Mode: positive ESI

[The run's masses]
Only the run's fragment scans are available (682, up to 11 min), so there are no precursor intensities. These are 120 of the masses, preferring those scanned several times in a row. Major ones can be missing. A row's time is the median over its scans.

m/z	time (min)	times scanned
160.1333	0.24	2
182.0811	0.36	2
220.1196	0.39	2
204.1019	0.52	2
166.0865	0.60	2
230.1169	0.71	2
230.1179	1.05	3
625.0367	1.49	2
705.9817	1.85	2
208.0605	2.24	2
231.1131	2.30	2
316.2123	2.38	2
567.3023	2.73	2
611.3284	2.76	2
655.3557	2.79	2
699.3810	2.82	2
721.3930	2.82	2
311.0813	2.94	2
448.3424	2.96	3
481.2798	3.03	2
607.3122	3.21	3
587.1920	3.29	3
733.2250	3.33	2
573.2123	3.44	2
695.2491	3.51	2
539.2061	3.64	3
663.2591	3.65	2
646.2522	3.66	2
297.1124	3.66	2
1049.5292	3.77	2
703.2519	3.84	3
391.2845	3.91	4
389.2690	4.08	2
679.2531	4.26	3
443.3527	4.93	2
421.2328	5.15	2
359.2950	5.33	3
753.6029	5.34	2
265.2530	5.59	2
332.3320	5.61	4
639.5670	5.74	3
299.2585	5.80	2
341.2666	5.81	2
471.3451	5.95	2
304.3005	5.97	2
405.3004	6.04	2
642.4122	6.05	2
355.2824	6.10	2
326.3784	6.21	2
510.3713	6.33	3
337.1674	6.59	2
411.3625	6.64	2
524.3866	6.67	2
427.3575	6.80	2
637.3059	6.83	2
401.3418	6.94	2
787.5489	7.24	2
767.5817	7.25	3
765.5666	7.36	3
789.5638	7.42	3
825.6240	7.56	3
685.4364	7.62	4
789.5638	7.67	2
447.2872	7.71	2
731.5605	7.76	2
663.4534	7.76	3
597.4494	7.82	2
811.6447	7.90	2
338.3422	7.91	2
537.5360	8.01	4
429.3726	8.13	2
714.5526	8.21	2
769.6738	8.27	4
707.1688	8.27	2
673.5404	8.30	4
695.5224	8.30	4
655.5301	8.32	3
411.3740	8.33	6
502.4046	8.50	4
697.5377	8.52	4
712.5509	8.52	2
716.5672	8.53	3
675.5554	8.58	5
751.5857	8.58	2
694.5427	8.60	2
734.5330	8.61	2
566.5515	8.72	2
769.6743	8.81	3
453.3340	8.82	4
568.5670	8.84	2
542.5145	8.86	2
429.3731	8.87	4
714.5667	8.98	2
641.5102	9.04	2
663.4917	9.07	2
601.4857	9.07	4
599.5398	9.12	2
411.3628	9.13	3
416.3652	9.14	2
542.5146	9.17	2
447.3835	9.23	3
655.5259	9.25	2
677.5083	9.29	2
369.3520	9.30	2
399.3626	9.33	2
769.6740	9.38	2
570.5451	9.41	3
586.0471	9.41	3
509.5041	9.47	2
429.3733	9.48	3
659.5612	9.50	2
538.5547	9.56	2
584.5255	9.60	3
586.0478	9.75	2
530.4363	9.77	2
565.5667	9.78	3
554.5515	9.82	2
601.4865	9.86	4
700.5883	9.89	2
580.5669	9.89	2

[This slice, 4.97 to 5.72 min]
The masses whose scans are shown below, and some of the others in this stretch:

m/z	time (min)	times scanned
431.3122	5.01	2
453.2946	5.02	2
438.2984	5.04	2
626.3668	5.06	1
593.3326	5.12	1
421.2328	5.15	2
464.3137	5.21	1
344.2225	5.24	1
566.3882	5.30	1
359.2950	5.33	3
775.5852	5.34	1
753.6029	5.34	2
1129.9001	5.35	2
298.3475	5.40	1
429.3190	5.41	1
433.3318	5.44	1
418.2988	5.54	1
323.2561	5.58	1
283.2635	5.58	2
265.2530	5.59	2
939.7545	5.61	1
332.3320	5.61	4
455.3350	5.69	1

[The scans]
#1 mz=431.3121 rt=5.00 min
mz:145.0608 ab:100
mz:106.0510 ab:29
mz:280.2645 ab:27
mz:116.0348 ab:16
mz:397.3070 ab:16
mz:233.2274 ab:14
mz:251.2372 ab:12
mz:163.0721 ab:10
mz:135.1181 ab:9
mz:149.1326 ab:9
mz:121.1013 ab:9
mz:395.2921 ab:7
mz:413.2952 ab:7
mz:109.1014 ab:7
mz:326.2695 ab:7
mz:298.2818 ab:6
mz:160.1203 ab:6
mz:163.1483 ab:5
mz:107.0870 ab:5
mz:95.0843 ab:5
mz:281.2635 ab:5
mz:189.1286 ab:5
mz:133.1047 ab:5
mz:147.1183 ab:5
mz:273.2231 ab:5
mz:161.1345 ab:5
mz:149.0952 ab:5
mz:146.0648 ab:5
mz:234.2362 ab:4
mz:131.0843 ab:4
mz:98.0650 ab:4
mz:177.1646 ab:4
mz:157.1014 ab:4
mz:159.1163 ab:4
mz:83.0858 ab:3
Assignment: [M+H]+ of C22H42N2O6; a weak lead is N-3-hydroxy-13-methyl-hexadecanoyl glycyl-serine, CC(C)CCCCCCCCCCCC(O)CC(=O)NCC(=O)NC(CO)C(=O)O or something close to it. (p = 0.62). Class: Carboxylic acids and derivatives.
Assigned peaks:
- m/z 106.0510 C3H8NO3+
- m/z 109.1014 C8H13+
- m/z 116.0348 C4H6NO3+
- m/z 121.1013 C9H13+
- m/z 145.0608 C5H9N2O3+
- m/z 149.1326 C11H17+
- m/z 163.0721 C5H11N2O4+
- m/z 163.1483 C12H19+
- m/z 189.1286 C13H17O+
- m/z 233.2274 C17H29+
- m/z 251.2372 C17H31O+
- m/z 280.2645 C18H34NO+
- m/z 326.2695 C19H36NO3+
- m/z 395.2921 C22H39N2O4+ (2 H2O lost)

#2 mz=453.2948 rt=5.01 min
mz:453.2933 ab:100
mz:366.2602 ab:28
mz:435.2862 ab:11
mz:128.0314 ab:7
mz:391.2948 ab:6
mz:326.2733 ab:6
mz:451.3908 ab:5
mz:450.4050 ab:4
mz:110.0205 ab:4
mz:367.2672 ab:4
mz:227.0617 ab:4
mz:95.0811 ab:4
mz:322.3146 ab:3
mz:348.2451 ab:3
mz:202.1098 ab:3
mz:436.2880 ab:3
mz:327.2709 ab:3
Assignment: Elutes with scan 1, and together they fit one molecule, C22H42N2O6, as [M+H]+ there and [M+Na]+ here. So this ion is probably C22H42N2NaO6+.

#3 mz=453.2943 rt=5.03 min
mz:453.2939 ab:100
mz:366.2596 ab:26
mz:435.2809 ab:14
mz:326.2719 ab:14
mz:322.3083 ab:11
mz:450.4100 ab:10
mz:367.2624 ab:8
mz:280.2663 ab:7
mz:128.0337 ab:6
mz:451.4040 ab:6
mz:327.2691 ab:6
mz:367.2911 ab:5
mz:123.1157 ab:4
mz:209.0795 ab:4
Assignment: Comes out with scan 1, and the two masses fit one molecule, C22H42N2O6, as [M+H]+ there and [M+Na]+ here. That would make the ion C22H42N2NaO6+.

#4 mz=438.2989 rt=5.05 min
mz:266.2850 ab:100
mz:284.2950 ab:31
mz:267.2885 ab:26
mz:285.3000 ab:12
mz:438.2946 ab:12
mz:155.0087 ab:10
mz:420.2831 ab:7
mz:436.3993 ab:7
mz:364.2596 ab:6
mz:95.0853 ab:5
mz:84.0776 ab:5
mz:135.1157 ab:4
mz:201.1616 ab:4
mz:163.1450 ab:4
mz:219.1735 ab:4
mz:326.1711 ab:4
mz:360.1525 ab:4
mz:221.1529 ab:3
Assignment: Probably LPE O-16:1, C21H44NO6P, as [M+H]+. This scan alone may not settle the call. (p = 0.84).
Assigned peaks:
- m/z 95.0853 C7H11+
- m/z 266.2850 C18H36N+
- m/z 284.2950 C18H38NO+
- m/z 438.2946 precursor

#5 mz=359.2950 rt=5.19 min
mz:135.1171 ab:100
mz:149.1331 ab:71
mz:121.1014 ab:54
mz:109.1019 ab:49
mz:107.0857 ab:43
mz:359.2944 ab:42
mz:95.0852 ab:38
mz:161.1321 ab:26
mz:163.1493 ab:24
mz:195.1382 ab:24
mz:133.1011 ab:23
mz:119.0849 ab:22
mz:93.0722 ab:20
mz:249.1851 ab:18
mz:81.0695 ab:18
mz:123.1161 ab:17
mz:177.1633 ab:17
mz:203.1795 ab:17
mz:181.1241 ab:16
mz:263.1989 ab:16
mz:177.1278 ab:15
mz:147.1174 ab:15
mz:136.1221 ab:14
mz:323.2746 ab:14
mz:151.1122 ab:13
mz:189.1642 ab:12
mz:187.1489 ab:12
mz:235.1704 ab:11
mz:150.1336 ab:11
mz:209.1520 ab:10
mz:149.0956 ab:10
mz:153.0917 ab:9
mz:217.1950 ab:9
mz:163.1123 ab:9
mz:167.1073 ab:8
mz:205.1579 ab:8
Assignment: [M+H-H2O]+ of C24H40O3; best candidate, uncertain: Lithocholic acid, CC(CCC(=O)O)C1CCC2C3CCC4CC(O)CCC4(C)C3CCC12C. (p = 0.60). Class: Steroids and steroid derivatives.
Structure candidates for C24H40O3 [M+H-H2O]+, most likely first:
- Lithocholic acid, CC(CCC(=O)O)C1CCC2C3CCC4CC(O)CCC4(C)C3CCC12C: 0.60
- CC(CCC(=O)O)C1CCC2C3CCC4CCCC(O)C4(C)C3CCC12C: 0.04
- 7alpha-Hydroxy-5beta-cholan-24-oic Acid, CC(CCC(=O)O)C1CCC2C3C(O)CC4CCCCC4(C)C3CCC12C: 0.03
- none of these: 0.33
Assigned peaks:
- m/z 81.0695 C6H9+
- m/z 95.0852 C7H11+
- m/z 107.0857 C8H11+
- m/z 109.1019 C8H13+
- m/z 119.0849 C9H11+
- m/z 121.1014 C9H13+
- m/z 123.1161 C9H15+
- m/z 133.1011 C10H13+
- m/z 135.1171 C10H15+
- m/z 147.1174 C11H15+
- m/z 149.0956 C10H13O+
- m/z 149.1331 C11H17+
- m/z 151.1122 C10H15O+
- m/z 153.0917 C9H13O2+
- m/z 161.1321 C12H17+
- m/z 163.1123 C11H15O+
- m/z 167.1073 C10H15O2+
- m/z 177.1278 C12H17O+
- m/z 177.1633 C13H21+
- m/z 187.1489 C14H19+
- m/z 189.1642 C14H21+
- m/z 195.1382 C12H19O2+
- m/z 203.1795 C15H23+
- m/z 205.1579 C14H21O+
- m/z 217.1950 C16H25+
- m/z 235.1704 C15H23O2+
- m/z 249.1851 C16H25O2+
- m/z 323.2746 C24H35+ (2 H2O lost)
- m/z 359.2944 precursor

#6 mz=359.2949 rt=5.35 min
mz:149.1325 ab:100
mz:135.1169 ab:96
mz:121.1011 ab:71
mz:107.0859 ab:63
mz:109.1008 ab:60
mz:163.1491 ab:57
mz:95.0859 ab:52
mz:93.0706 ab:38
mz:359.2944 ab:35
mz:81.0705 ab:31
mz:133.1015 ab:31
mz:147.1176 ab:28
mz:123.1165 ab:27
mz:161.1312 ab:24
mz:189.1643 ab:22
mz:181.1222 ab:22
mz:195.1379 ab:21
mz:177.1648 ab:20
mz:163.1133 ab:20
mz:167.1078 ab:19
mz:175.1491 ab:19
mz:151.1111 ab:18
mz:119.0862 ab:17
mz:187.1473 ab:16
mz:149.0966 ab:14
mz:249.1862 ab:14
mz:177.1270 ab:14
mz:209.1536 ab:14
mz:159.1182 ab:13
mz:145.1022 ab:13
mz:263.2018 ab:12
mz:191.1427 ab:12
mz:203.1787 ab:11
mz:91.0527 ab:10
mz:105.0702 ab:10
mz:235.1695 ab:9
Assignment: [M+H-H2O]+ of C24H40O3; best candidate, uncertain: Lithocholic acid, CC(CCC(=O)O)C1CCC2C3CCC4CC(O)CCC4(C)C3CCC12C. (p = 0.60). Class: Steroids and steroid derivatives.
Structure candidates for C24H40O3 [M+H-H2O]+, most likely first:
- Lithocholic acid, CC(CCC(=O)O)C1CCC2C3CCC4CC(O)CCC4(C)C3CCC12C: 0.60
- CC(CCC(=O)O)C1CCC2C3CCC4CCCC(O)C4(C)C3CCC12C: 0.04
- 7alpha-Hydroxy-5beta-cholan-24-oic Acid, CC(CCC(=O)O)C1CCC2C3C(O)CC4CCCCC4(C)C3CCC12C: 0.03
- none of these: 0.33
Assigned peaks:
- m/z 81.0705 C6H9+
- m/z 93.0706 C7H9+
- m/z 95.0859 C7H11+
- m/z 105.0702 C8H9+
- m/z 107.0859 C8H11+
- m/z 109.1008 C8H13+
- m/z 119.0862 C9H11+
- m/z 121.1011 C9H13+
- m/z 123.1165 C9H15+
- m/z 133.1015 C10H13+
- m/z 135.1169 C10H15+
- m/z 145.1022 C11H13+
- m/z 147.1176 C11H15+
- m/z 149.0966 C10H13O+
- m/z 149.1325 C11H17+
- m/z 151.1111 C10H15O+
- m/z 163.1491 C12H19+
- m/z 167.1078 C10H15O2+
- m/z 175.1491 C13H19+
- m/z 177.1270 C12H17O+
- m/z 177.1648 C13H21+
- m/z 181.1222 C11H17O2+
- m/z 189.1643 C14H21+
- m/z 191.1427 C13H19O+
- m/z 195.1379 C12H19O2+
- m/z 203.1787 C15H23+
- m/z 209.1536 C13H21O2+
- m/z 235.1695 C15H23O2+
- m/z 249.1862 C16H25O2+
- m/z 263.2018 C17H27O2+ (C7H12 lost)
- m/z 359.2944 precursor

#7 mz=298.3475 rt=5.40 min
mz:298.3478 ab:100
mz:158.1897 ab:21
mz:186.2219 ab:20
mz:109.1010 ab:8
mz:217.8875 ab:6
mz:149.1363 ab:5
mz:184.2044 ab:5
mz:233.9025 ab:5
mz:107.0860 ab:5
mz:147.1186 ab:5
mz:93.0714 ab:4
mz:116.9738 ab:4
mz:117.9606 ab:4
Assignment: Ion formula C20H44N+; adduct and structure open.

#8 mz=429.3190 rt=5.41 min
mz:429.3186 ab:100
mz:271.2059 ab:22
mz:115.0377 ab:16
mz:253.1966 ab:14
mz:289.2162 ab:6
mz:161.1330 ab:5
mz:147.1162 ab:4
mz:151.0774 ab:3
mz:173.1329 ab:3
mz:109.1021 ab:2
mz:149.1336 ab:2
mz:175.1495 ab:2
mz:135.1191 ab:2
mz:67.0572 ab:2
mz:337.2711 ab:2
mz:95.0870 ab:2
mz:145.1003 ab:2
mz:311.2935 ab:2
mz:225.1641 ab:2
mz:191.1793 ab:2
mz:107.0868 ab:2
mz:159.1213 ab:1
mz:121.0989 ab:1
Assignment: Small ions: 173.1329 C13H17+, 161.1330 C12H17+.

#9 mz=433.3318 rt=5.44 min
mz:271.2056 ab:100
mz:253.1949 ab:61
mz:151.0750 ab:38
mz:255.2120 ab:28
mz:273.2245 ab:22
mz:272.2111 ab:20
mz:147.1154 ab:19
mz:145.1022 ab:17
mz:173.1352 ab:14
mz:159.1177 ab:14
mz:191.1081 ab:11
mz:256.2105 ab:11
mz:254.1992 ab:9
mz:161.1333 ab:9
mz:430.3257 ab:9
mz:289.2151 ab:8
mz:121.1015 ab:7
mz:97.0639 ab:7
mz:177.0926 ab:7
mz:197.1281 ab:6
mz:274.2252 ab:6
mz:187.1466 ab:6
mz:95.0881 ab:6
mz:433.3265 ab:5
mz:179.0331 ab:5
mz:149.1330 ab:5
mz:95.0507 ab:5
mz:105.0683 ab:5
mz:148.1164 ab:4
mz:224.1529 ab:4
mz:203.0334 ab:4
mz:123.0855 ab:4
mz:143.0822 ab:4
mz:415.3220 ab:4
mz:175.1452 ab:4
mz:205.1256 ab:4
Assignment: [M+H]+ of C27H44O4; a weak lead is Gitogenin, CC1CCC2(OC1)OC1CC3C4CCC5CC(O)C(O)CC5(C)C4CCC3(C)C1C2C or something close to it. (p = 0.50).
Structure candidates for C27H44O4 [M+H]+, most likely first:
- Gitogenin, CC1CCC2(OC1)OC1CC3C4CCC5CC(O)C(O)CC5(C)C4CCC3(C)C1C2C: 0.39
- Rockogenin, CC1CCC2(OC1)OC1CC3C4CCC5CC(O)CCC5(C)C4CC(O)C3(C)C1C2C: 0.07
- Chlorogenin, CC1CCC2(OC1)OC1CC3C4CC(O)C5CC(O)CCC5(C)C4CCC3(C)C1C2C: 0.05
- 5beta-spirostan-1beta,3alpha-diol, CC1CCC2(OC1)OC1CC3C4CCC5CC(O)CC(O)C5(C)C4CCC3(C)C1C2C: 0.04
- none of these: 0.45
Assigned peaks:
- m/z 97.0639 C6H9O+
- m/z 121.1015 C9H13+
- m/z 145.1022 C11H13+
- m/z 149.1330 C11H17+
- m/z 151.0750 C9H11O2+
- m/z 159.1177 C12H15+
- m/z 161.1333 C12H17+
- m/z 179.0331 C9H7O4+
- m/z 255.2120 C19H27+
- m/z 271.2056 C19H27O+

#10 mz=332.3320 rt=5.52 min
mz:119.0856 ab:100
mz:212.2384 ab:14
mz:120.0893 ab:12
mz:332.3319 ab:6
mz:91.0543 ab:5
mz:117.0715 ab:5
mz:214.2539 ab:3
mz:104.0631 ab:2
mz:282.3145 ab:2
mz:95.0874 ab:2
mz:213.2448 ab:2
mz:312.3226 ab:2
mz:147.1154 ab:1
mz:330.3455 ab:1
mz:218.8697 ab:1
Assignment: [M]+ of C23H42N; probably dodecyl-[(4-ethylphenyl)methyl]-dimethylazanium, CCCCCCCCCCCC[N+](C)(C)Cc1ccc(CC)cc1 or a near isomer. (p = 0.72). Class: Benzene and substituted derivatives.
Assigned peaks:
- m/z 91.0543 C7H7+
- m/z 119.0856 C9H11+
- m/z 212.2384 C14H30N+
- m/z 332.3319 precursor

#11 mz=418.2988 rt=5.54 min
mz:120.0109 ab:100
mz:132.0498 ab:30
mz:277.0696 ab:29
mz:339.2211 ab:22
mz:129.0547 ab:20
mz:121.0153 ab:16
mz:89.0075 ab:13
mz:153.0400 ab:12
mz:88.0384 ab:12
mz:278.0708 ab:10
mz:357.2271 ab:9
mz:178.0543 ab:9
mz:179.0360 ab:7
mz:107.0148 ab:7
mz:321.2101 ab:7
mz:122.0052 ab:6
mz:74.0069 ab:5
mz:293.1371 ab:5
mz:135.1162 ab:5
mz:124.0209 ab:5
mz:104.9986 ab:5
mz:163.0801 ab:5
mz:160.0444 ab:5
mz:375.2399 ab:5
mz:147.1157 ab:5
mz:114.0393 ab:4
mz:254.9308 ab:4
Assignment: Ranked ion formulas (unconfirmed): C22H44NO4S+ 0.11. Small ions: 129.0547 C6H9O3+.

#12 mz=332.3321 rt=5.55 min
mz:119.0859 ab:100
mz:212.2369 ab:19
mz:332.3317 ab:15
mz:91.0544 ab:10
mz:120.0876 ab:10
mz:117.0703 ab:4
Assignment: [M]+ of C23H42N; a weak lead is dodecyl-[(4-ethylphenyl)methyl]-dimethylazanium, CCCCCCCCCCCC[N+](C)(C)Cc1ccc(CC)cc1 or something close to it. (p = 0.59).
Assigned peaks:
- m/z 91.0544 C7H7+
- m/z 117.0703 C9H9+
- m/z 119.0859 C9H11+
- m/z 212.2369 C14H30N+
- m/z 332.3317 precursor

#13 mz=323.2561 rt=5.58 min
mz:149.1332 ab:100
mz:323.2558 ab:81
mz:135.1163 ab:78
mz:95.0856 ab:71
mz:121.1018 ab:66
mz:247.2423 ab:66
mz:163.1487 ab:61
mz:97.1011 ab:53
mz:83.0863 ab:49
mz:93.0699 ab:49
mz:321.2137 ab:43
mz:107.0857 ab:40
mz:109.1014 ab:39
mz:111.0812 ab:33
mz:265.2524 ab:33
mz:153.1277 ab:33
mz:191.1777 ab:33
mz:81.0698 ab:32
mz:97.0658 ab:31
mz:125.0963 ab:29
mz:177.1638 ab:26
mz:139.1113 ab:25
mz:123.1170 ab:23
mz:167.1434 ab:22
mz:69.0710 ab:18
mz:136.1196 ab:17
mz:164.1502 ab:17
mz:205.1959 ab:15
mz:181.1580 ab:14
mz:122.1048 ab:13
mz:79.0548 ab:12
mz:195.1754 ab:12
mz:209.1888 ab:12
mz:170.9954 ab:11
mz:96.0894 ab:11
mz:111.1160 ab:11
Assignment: Ion formula probably C18H36NaO3+. (p = 0.75).
Structure candidates for C18H36O3 [M+Na]+, most likely first:
- 18-hydroxyoctadecanoic acid, O=C(O)CCCCCCCCCCCCCCCCCO: 0.24
- 10(S)-Hydroxyoctadecanoic acid, CCCCCCCCC(O)CCCCCCCCC(=O)O: 0.11
- 9-hydroxy-octadecanoate, CCCCCCCCCC(O)CCCCCCCC(=O)O: 0.04
- 11-Hydroxystearic acid, CCCCCCCC(O)CCCCCCCCCC(=O)O: 0.04
- none of these: 0.57
Assigned peaks:
- m/z 79.0548 C6H7+
- m/z 81.0698 C6H9+
- m/z 83.0863 C6H11+
- m/z 93.0699 C7H9+
- m/z 95.0856 C7H11+
- m/z 97.0658 C6H9O+
- m/z 97.1011 C7H13+
- m/z 107.0857 C8H11+
- m/z 109.1014 C8H13+
- m/z 111.0812 C7H11O+
- m/z 111.1160 C8H15+
- m/z 121.1018 C9H13+
- m/z 123.1170 C9H15+
- m/z 125.0963 C8H13O+
- m/z 135.1163 C10H15+
- m/z 139.1113 C9H15O+
- m/z 149.1332 C11H17+
- m/z 153.1277 C10H17O+
- m/z 163.1487 C12H19+
- m/z 167.1434 C11H19O+
- m/z 177.1638 C13H21+
- m/z 181.1580 C12H21O+
- m/z 195.1754 C13H23O+
- m/z 205.1959 C15H25+
- m/z 209.1888 C12H26NaO+
- m/z 247.2423 C18H31+
- m/z 265.2524 C18H33O+
- m/z 323.2558 precursor

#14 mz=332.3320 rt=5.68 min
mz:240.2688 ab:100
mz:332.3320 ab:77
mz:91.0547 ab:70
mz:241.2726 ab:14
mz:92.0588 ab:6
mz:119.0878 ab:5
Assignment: [M]+ of C23H42N; a weak lead is dodecyl-[(4-ethylphenyl)methyl]-dimethylazanium, CCCCCCCCCCCC[N+](C)(C)Cc1ccc(CC)cc1 or something close to it. This scan alone may not settle the call. (p = 0.54).
Assigned peaks:
- m/z 91.0547 C7H7+
- m/z 240.2688 C16H34N+ (C7H8 lost)
- m/z 332.3320 precursor

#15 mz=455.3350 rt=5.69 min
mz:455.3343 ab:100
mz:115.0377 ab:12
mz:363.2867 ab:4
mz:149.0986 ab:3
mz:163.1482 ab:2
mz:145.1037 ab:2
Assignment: Ion formula probably C24H48NaO6+.

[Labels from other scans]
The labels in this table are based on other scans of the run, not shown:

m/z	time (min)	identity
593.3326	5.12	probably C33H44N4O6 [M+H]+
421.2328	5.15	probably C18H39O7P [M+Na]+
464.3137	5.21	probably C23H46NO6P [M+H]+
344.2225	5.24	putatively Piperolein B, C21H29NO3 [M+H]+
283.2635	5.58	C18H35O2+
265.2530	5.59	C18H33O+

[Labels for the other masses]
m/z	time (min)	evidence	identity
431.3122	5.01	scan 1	tentatively N-3-hydroxy-13-methyl-hexadecanoyl glycyl-serine or an isomer, C22H42N2O6 [M+H]+
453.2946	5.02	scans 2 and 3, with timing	probably [M+Na]+ of the molecule that gives 431.3122 (C22H42N2O6)
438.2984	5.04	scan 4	likely LPE O-16:1, C21H44NO6P [M+H]+
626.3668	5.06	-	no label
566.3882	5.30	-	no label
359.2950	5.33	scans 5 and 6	tentatively Lithocholic acid, C24H40O3 [M+H-H2O]+
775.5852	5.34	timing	probably [2M+Na]+ of the molecule that gives 359.2950 (tentatively Lithocholic acid)
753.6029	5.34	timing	probably [2M+H]+ of the molecule that gives 359.2950 (tentatively Lithocholic acid)
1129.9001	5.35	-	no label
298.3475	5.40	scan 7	probably C20H44N+
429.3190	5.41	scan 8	no label
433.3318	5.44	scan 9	tentatively Gitogenin or an isomer, C27H44O4 [M+H]+
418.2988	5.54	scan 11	no label
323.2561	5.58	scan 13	tentatively C18H36NaO3+
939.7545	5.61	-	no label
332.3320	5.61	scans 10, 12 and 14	likely dodecyl-[(4-ethylphenyl)methyl]-dimethylazanium or an isomer, C23H42N [M]+, usually a lab contaminant
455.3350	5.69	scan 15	tentatively C24H48NaO6+

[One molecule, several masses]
- At 5.01 min, 2 masses probably come from one molecule, tentatively N-3-hydroxy-13-methyl-hexadecanoyl glycyl-serine or an isomer (C22H42N2O6): 431.3122 [M+H]+ and 453.2946 [M+Na]+.
- At 5.33 min, 3 masses probably come from one molecule, tentatively Lithocholic acid (C24H40O3): 359.2950 [M+H-H2O]+, 753.6029 [2M+H]+ and 775.5852 [2M+Na]+.